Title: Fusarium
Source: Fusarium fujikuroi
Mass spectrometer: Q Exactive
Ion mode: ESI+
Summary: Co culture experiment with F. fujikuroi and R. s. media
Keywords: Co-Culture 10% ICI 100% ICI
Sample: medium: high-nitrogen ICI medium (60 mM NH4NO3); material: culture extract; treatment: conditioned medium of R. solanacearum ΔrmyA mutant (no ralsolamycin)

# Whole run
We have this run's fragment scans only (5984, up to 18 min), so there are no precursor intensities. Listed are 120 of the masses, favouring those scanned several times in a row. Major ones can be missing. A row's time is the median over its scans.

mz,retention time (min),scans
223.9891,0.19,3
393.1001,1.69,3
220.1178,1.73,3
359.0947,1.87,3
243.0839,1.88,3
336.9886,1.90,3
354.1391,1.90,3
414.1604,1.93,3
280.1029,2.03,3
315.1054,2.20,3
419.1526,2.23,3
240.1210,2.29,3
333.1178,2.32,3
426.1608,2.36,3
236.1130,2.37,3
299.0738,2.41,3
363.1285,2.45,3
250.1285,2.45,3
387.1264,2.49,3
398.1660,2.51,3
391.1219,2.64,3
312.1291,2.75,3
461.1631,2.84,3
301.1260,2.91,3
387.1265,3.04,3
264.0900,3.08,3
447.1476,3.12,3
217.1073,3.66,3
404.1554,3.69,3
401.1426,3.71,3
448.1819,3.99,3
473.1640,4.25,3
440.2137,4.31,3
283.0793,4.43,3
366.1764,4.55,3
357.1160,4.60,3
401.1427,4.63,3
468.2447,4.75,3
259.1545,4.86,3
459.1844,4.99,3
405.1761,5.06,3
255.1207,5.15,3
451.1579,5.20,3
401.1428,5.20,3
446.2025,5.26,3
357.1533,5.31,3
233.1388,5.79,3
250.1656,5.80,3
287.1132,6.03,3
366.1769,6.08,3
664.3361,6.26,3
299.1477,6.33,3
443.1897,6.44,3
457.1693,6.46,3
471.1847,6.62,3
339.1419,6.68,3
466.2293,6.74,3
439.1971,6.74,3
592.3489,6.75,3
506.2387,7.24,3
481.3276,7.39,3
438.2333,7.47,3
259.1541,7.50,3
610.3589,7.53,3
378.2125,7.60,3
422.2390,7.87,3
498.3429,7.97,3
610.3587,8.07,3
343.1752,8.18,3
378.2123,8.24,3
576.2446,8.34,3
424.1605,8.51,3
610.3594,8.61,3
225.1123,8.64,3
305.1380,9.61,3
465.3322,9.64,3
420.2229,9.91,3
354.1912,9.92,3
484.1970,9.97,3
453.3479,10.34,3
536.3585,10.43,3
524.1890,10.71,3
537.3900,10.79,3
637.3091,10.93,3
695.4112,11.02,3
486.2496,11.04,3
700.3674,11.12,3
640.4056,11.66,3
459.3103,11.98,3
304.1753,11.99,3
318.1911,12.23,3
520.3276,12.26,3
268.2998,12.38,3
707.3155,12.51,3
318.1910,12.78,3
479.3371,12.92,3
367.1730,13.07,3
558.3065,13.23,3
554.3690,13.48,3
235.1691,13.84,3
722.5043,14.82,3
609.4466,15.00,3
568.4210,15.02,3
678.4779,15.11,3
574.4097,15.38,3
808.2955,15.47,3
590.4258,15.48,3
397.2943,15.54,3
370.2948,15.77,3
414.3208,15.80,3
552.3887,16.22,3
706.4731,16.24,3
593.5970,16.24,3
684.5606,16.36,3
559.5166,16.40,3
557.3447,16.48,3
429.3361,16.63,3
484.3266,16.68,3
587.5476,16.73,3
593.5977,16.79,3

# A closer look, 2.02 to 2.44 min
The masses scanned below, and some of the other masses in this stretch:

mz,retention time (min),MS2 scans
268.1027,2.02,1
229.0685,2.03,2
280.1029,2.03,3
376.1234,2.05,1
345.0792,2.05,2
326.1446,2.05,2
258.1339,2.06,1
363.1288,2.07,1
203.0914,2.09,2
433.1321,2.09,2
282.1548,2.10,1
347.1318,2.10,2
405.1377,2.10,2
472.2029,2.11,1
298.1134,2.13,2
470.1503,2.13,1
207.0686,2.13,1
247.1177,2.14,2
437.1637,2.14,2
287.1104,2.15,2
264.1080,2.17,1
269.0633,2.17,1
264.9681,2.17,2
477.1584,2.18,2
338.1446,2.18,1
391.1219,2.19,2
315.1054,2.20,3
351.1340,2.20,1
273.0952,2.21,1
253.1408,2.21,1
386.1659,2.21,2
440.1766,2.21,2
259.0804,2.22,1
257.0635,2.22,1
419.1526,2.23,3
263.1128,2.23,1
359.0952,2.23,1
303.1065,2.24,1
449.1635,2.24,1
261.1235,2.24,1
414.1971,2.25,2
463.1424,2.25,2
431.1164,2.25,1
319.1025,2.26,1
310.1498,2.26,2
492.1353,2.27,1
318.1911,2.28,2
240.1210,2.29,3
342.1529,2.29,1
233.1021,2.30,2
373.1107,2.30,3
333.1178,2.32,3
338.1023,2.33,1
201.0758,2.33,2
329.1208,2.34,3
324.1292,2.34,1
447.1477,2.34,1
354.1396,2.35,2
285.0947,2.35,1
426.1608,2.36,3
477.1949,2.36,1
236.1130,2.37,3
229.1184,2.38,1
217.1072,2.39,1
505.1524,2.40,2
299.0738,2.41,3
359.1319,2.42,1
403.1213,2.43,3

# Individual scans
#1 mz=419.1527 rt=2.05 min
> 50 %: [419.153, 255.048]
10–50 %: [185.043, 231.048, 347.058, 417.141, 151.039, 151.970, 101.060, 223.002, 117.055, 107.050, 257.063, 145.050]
Small ions: 117.055 C5H9O3+, 101.060 C5H9O2+. Formula: undetermined. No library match.

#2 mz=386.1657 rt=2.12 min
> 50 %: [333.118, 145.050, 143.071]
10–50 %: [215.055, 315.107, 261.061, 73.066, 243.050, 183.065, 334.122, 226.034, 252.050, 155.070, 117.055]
Likely formula C14H24O11 ([M+NH4]+, ion C14H28NO11+). (p = 0.84).
Peaks: m/z 333.118 C14H21O9+ loss of 2 H2O + NH3; m/z 315.107 C14H19O8+; m/z 183.065 C9H11O4+; m/z 155.070 C8H11O3+; m/z 145.050 C6H9O4+; m/z 117.055 C5H9O3+; m/z 73.066 C4H9O+

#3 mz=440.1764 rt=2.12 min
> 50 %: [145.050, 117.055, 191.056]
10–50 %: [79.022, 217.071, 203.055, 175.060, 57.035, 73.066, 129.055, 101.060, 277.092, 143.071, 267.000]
Small ions: 117.055 C5H9O3+, 101.060 C5H9O2+, 73.066 C4H9O+, 57.035 C3H5O+. Formula: undetermined. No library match.

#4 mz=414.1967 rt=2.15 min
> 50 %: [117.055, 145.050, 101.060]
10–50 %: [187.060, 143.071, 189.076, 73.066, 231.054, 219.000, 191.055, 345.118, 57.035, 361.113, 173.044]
Likely formula C16H28O11 ([M+NH4]+, ion C16H32NO11+). (p = 0.81).
Peaks: m/z 191.055 C7H11O6+; m/z 189.076 C8H13O5+; m/z 187.060 C8H11O5+; m/z 173.044 C7H9O5+; m/z 145.050 C6H9O4+; m/z 117.055 C5H9O3+; m/z 101.060 C5H9O2+; m/z 73.066 C4H9O+; m/z 57.035 C3H5O+

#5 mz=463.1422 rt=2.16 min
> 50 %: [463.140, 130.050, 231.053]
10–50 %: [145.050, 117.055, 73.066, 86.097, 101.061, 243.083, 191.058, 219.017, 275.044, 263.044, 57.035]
Small ions: 130.050 C5H8NO3+, 117.055 C5H9O3+, 101.061 C5H9O2+, 86.097 C5H12N+, 73.066 C4H9O+, 57.035 C3H5O+. Formula: undetermined. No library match.

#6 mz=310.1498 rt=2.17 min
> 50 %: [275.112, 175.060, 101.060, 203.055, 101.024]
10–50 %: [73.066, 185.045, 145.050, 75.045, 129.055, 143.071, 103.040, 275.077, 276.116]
Likely formula C12H20O8 ([M+NH4]+, ion C12H24NO8+). (p = 0.78).
Peaks: m/z 275.112 C12H19O7+ loss of H2O + NH3; m/z 175.060 C7H11O5+; m/z 145.050 C6H9O4+; m/z 129.055 C6H9O3+; m/z 103.040 C4H7O3+; m/z 101.060 C5H9O2+; m/z 101.024 C4H5O3+; m/z 75.045 C3H7O2+; m/z 73.066 C4H9O+

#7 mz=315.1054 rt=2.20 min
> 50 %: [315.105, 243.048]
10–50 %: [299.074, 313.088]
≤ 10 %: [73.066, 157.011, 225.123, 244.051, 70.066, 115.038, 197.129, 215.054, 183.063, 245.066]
Appears at about the same time as scan 6, and together they fit one molecule, C12H20O8, as [M+NH4]+ there and [M+Na]+ here. Without that clue: Small ions: 73.066 C4H9O+, 70.066 C4H8N+. Candidate ion formulas, none certain: C12H20NaO8+, score 0.14. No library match.

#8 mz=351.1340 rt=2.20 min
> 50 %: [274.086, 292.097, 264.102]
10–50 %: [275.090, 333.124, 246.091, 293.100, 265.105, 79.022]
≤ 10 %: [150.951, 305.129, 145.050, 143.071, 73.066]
Precursor loses H2O to 333.124. Small ions: 73.066 C4H9O+. Formula: undetermined. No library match.

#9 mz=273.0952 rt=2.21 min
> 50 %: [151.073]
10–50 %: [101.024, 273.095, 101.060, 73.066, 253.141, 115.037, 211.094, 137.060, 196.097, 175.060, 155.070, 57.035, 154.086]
Small ions: 101.060 C5H9O2+, 101.024 C4H5O3+, 73.066 C4H9O+, 57.035 C3H5O+. Candidate ion formulas, none certain: C10H18NaO7+, score 0.14. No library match.

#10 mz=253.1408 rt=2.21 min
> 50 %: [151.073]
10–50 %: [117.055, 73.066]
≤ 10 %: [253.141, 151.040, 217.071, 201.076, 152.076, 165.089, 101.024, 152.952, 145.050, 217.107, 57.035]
Small ions: 117.055 C5H9O3+, 73.066 C4H9O+. Formula: undetermined. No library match.

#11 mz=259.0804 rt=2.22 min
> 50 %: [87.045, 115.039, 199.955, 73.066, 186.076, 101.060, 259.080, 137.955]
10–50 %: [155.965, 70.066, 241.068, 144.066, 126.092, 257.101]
Small ions: 115.039 C5H7O3+, 101.060 C5H9O2+, 87.045 C4H7O2+, 73.066 C4H9O+, 70.066 C4H8N+. Formula: undetermined. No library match.

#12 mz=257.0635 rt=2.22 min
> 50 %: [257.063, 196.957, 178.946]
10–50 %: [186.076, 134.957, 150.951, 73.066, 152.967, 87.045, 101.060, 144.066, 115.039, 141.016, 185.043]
Small ions: 115.039 C5H7O3+, 101.060 C5H9O2+, 87.045 C4H7O2+, 73.066 C4H9O+. Formula: undetermined. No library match.

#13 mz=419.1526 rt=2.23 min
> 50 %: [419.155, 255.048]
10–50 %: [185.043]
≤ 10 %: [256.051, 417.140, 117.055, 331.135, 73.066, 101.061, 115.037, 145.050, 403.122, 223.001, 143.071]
Appears at about the same time as scan 4, and the two masses fit one molecule, C16H28O11, as [M+NH4]+ there and [M+Na]+ here. So this ion is probably C16H28NaO11+.
Peaks: m/z 419.155 precursor; m/z 403.122 C15H24NaO11+ loss of CH4; m/z 255.048 C9H12NaO7+; m/z 185.043 C6H10NaO5+; m/z 145.050 C6H9O4+; m/z 117.055 C5H9O3+; m/z 115.037 C3H8NaO3+; m/z 101.061 C5H9O2+; m/z 73.066 C4H9O+

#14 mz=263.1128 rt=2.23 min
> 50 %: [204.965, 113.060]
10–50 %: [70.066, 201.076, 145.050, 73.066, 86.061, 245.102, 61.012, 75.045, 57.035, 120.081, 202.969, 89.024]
Precursor loses H2O to 245.102. Small ions: 120.081 C8H10N+, 89.024 C3H5O3+, 86.061 C4H8NO+, 75.045 C3H7O2+, 73.066 C4H9O+, 70.066 C4H8N+, 57.035 C3H5O+. Formula: undetermined. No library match.

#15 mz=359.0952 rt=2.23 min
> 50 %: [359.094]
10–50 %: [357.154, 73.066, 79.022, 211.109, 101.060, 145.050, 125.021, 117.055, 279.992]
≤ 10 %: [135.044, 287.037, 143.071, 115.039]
Small ions: 117.055 C5H9O3+, 115.039 C5H7O3+, 101.060 C5H9O2+, 73.066 C4H9O+. Formula: undetermined. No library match.

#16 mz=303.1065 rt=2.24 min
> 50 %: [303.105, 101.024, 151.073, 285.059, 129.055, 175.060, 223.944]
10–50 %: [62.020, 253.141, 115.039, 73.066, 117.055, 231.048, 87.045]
Small ions: 117.055 C5H9O3+, 115.039 C5H7O3+, 101.024 C4H5O3+, 87.045 C4H7O2+, 73.066 C4H9O+. Formula: undetermined. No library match.

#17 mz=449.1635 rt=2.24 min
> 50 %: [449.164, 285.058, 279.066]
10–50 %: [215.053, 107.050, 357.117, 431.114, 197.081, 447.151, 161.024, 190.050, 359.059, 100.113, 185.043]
Small ions: 100.113 C6H14N+. Candidate ion formulas, none certain: C24H25N4O3S+, score 0.10. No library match.

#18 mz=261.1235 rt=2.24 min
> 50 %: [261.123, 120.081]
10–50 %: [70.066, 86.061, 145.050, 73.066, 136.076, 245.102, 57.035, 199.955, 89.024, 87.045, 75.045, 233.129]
Likely formula C14H16N2O3 ([M+H]+, ion C14H17N2O3+). (p = 0.87).
Ranked candidates for C14H16N2O3 [M+H]+: cyclo(tyrosyl-prolyl), O=C1NC(Cc2ccc(O)cc2)C(=O)N2CCCC12, p=32%; 2-(but-2-ynylcarbamoylamino)-3-phenylpropanoic acid, CC#CCNC(=O)NC(Cc1ccccc1)C(=O)O, p=3%; other, p=65%
Peaks: m/z 261.123 precursor; m/z 233.129 C13H17N2O2+ loss of CO; m/z 136.076 C8H10NO+; m/z 120.081 C8H10N+; m/z 89.024 C3H5O3+; m/z 87.045 C4H7O2+; m/z 86.061 C4H8NO+; m/z 75.045 C3H7O2+; m/z 73.066 C4H9O+; m/z 70.066 C4H8N+; m/z 57.035 C3H5O+

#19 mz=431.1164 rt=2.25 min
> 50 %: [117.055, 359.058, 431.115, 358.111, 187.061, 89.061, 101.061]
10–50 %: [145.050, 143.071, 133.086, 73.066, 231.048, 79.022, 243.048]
Small ions: 117.055 C5H9O3+, 101.061 C5H9O2+, 89.061 C4H9O2+, 73.066 C4H9O+. Candidate ion formulas, none certain: C22H23O7S+, score 0.23. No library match.

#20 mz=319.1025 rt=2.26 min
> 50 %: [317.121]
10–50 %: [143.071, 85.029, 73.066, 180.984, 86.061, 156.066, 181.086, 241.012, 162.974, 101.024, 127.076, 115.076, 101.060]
Tentative composition C13H19O9+.

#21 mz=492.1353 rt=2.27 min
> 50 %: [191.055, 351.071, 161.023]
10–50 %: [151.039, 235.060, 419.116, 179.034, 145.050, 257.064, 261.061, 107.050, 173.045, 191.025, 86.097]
Small ions: 86.097 C5H12N+. Formula: undetermined. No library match.

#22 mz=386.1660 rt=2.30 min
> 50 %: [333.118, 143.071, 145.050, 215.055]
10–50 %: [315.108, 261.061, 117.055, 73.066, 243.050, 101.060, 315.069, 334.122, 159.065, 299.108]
Likely formula C14H24O11 ([M+NH4]+, ion C14H28NO11+). (p = 0.84).
Peaks: m/z 333.118 C14H21O9+ loss of 2 H2O + NH3; m/z 315.108 C14H19O8+; m/z 159.065 C7H11O4+; m/z 145.050 C6H9O4+; m/z 117.055 C5H9O3+; m/z 101.060 C5H9O2+; m/z 73.066 C4H9O+

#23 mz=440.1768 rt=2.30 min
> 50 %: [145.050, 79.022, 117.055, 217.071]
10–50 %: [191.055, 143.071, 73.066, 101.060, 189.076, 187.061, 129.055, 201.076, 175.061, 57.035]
Small ions: 117.055 C5H9O3+, 101.060 C5H9O2+, 73.066 C4H9O+, 57.035 C3H5O+. Formula: undetermined. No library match.

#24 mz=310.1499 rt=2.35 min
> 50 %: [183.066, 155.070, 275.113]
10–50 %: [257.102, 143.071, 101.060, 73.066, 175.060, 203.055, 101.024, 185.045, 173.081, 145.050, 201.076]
Likely formula C12H20O8 ([M+NH4]+, ion C12H24NO8+). This scan alone may not settle the call. (p = 0.72).
Peaks: m/z 275.113 C12H19O7+ loss of H2O + NH3; m/z 257.102 C12H17O6+ loss of 2 H2O + NH3; m/z 201.076 C9H13O5+; m/z 183.066 C9H11O4+; m/z 175.060 C7H11O5+; m/z 173.081 C8H13O4+; m/z 155.070 C8H11O3+; m/z 145.050 C6H9O4+; m/z 101.060 C5H9O2+; m/z 101.024 C4H5O3+; m/z 73.066 C4H9O+

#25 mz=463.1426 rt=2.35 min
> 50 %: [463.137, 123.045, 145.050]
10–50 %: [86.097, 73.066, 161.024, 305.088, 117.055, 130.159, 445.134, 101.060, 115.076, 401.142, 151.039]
Precursor loses H2O to 445.134. Small ions: 130.159 C8H20N+, 117.055 C5H9O3+, 101.060 C5H9O2+, 86.097 C5H12N+, 73.066 C4H9O+. Formula: undetermined. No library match.

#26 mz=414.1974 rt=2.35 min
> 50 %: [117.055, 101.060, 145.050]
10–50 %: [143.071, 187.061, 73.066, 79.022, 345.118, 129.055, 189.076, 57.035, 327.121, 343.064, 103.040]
Likely formula C16H28O11 ([M+NH4]+, ion C16H32NO11+). (p = 0.82).
Peaks: m/z 189.076 C8H13O5+; m/z 187.061 C8H11O5+; m/z 145.050 C6H9O4+; m/z 129.055 C6H9O3+; m/z 117.055 C5H9O3+; m/z 103.040 C4H7O3+; m/z 101.060 C5H9O2+; m/z 73.066 C4H9O+; m/z 57.035 C3H5O+

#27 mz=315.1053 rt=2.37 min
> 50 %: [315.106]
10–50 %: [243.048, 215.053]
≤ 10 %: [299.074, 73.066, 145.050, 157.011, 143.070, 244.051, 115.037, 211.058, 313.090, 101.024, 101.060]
This mass peaks at the same time as that of scan 6, and the two masses fit one molecule, C12H20O8, as [M+NH4]+ there and [M+Na]+ here. From this scan alone: Small ions: 101.060 C5H9O2+, 101.024 C4H5O3+, 73.066 C4H9O+. Candidate ion formulas, none certain: C12H20NaO8+, score 0.30. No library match.

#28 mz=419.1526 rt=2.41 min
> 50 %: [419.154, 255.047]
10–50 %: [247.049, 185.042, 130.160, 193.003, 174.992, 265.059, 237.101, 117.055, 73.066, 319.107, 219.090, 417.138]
This mass peaks at the same time as that of scan 4, and the two masses fit one molecule, C16H28O11, as [M+NH4]+ there and [M+Na]+ here. The ion is then C16H28NaO11+.

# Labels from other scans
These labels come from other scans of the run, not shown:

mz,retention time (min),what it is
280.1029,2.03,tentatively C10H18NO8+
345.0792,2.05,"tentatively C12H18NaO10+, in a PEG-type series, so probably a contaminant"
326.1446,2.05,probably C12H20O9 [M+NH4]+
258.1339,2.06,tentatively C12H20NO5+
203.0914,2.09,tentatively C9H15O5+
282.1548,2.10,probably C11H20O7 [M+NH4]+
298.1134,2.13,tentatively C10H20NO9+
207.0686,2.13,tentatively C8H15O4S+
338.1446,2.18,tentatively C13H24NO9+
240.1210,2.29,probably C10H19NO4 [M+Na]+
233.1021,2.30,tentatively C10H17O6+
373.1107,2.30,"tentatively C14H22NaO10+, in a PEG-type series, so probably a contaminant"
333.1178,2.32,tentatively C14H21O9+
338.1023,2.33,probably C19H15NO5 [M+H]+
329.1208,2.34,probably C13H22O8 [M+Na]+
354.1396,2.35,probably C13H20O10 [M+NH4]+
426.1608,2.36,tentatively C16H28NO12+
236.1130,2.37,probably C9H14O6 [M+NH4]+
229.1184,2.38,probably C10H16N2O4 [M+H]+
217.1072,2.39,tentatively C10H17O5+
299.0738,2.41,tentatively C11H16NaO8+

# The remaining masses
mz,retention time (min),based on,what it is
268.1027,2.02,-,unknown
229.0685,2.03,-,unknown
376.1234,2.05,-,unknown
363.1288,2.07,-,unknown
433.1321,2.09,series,"likely an ethoxylated polymer, one of a series with steps of C2H4O"
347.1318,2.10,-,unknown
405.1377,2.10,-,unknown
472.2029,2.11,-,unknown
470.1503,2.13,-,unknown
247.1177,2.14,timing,probably [M+H-H2O]+ of the molecule that gives 282.1548 (C11H20O7)
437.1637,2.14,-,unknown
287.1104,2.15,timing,probably [M+Na]+ of the molecule that gives 282.1548 (C11H20O7)
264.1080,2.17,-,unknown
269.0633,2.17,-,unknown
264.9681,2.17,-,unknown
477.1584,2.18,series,"likely an ethoxylated polymer, one of a series with steps of C2H4O"
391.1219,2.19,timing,probably [M+Na]+ of the molecule that gives 386.1659 (C14H24O11)
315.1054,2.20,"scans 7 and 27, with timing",probably [M+Na]+ of the molecule that gives 310.1498 (C12H20O8)
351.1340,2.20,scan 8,unknown
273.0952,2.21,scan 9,unknown
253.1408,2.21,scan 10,unknown
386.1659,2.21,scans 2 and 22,probably C14H24O11 [M+NH4]+
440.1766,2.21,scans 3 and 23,unknown
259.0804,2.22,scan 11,unknown
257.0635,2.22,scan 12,unknown
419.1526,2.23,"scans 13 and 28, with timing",probably [M+Na]+ of the molecule that gives 414.1971 (C16H28O11)
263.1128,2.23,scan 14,unknown
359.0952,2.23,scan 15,unknown
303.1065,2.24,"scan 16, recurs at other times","unknown (perhaps background, or a peak's tail)"
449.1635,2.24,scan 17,unknown
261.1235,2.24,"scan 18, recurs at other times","probably C14H16N2O3 [M+H]+ (perhaps background, or a peak's tail)"
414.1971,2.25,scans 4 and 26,probably C16H28O11 [M+NH4]+
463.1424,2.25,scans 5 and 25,unknown
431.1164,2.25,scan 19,unknown
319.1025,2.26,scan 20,tentatively C13H19O9+
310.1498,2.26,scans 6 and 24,probably C12H20O8 [M+NH4]+
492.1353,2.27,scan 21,unknown
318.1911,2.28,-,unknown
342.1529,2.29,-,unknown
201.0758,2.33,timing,probably [M+H-H2O]+ of the molecule that gives 236.1130 (C9H14O6)
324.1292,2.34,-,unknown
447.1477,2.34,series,"likely an ethoxylated polymer, one of a series with steps of C2H4O"
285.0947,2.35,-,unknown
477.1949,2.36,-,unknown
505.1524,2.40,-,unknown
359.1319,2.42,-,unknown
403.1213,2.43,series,"likely an ethoxylated polymer, one of a series with steps of C2H4O"

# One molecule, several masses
- At 2.10 min, 3 masses probably come from one molecule, C11H20O7: 282.1548 [M+NH4]+, 287.1104 [M+Na]+ and 247.1177 [M+H-H2O]+.
- At 2.21 min, 2 masses probably come from one molecule, C14H24O11: 386.1659 [M+NH4]+ and 391.1219 [M+Na]+.
- At 2.25 min, 2 masses probably come from one molecule, C16H28O11: 414.1971 [M+NH4]+ and 419.1526 [M+Na]+.
- At 2.26 min, 2 masses probably come from one molecule, C12H20O8: 310.1498 [M+NH4]+ and 315.1054 [M+Na]+.
- At 2.37 min, 2 masses probably come from one molecule, C9H14O6: 236.1130 [M+NH4]+ and 201.0758 [M+H-H2O]+.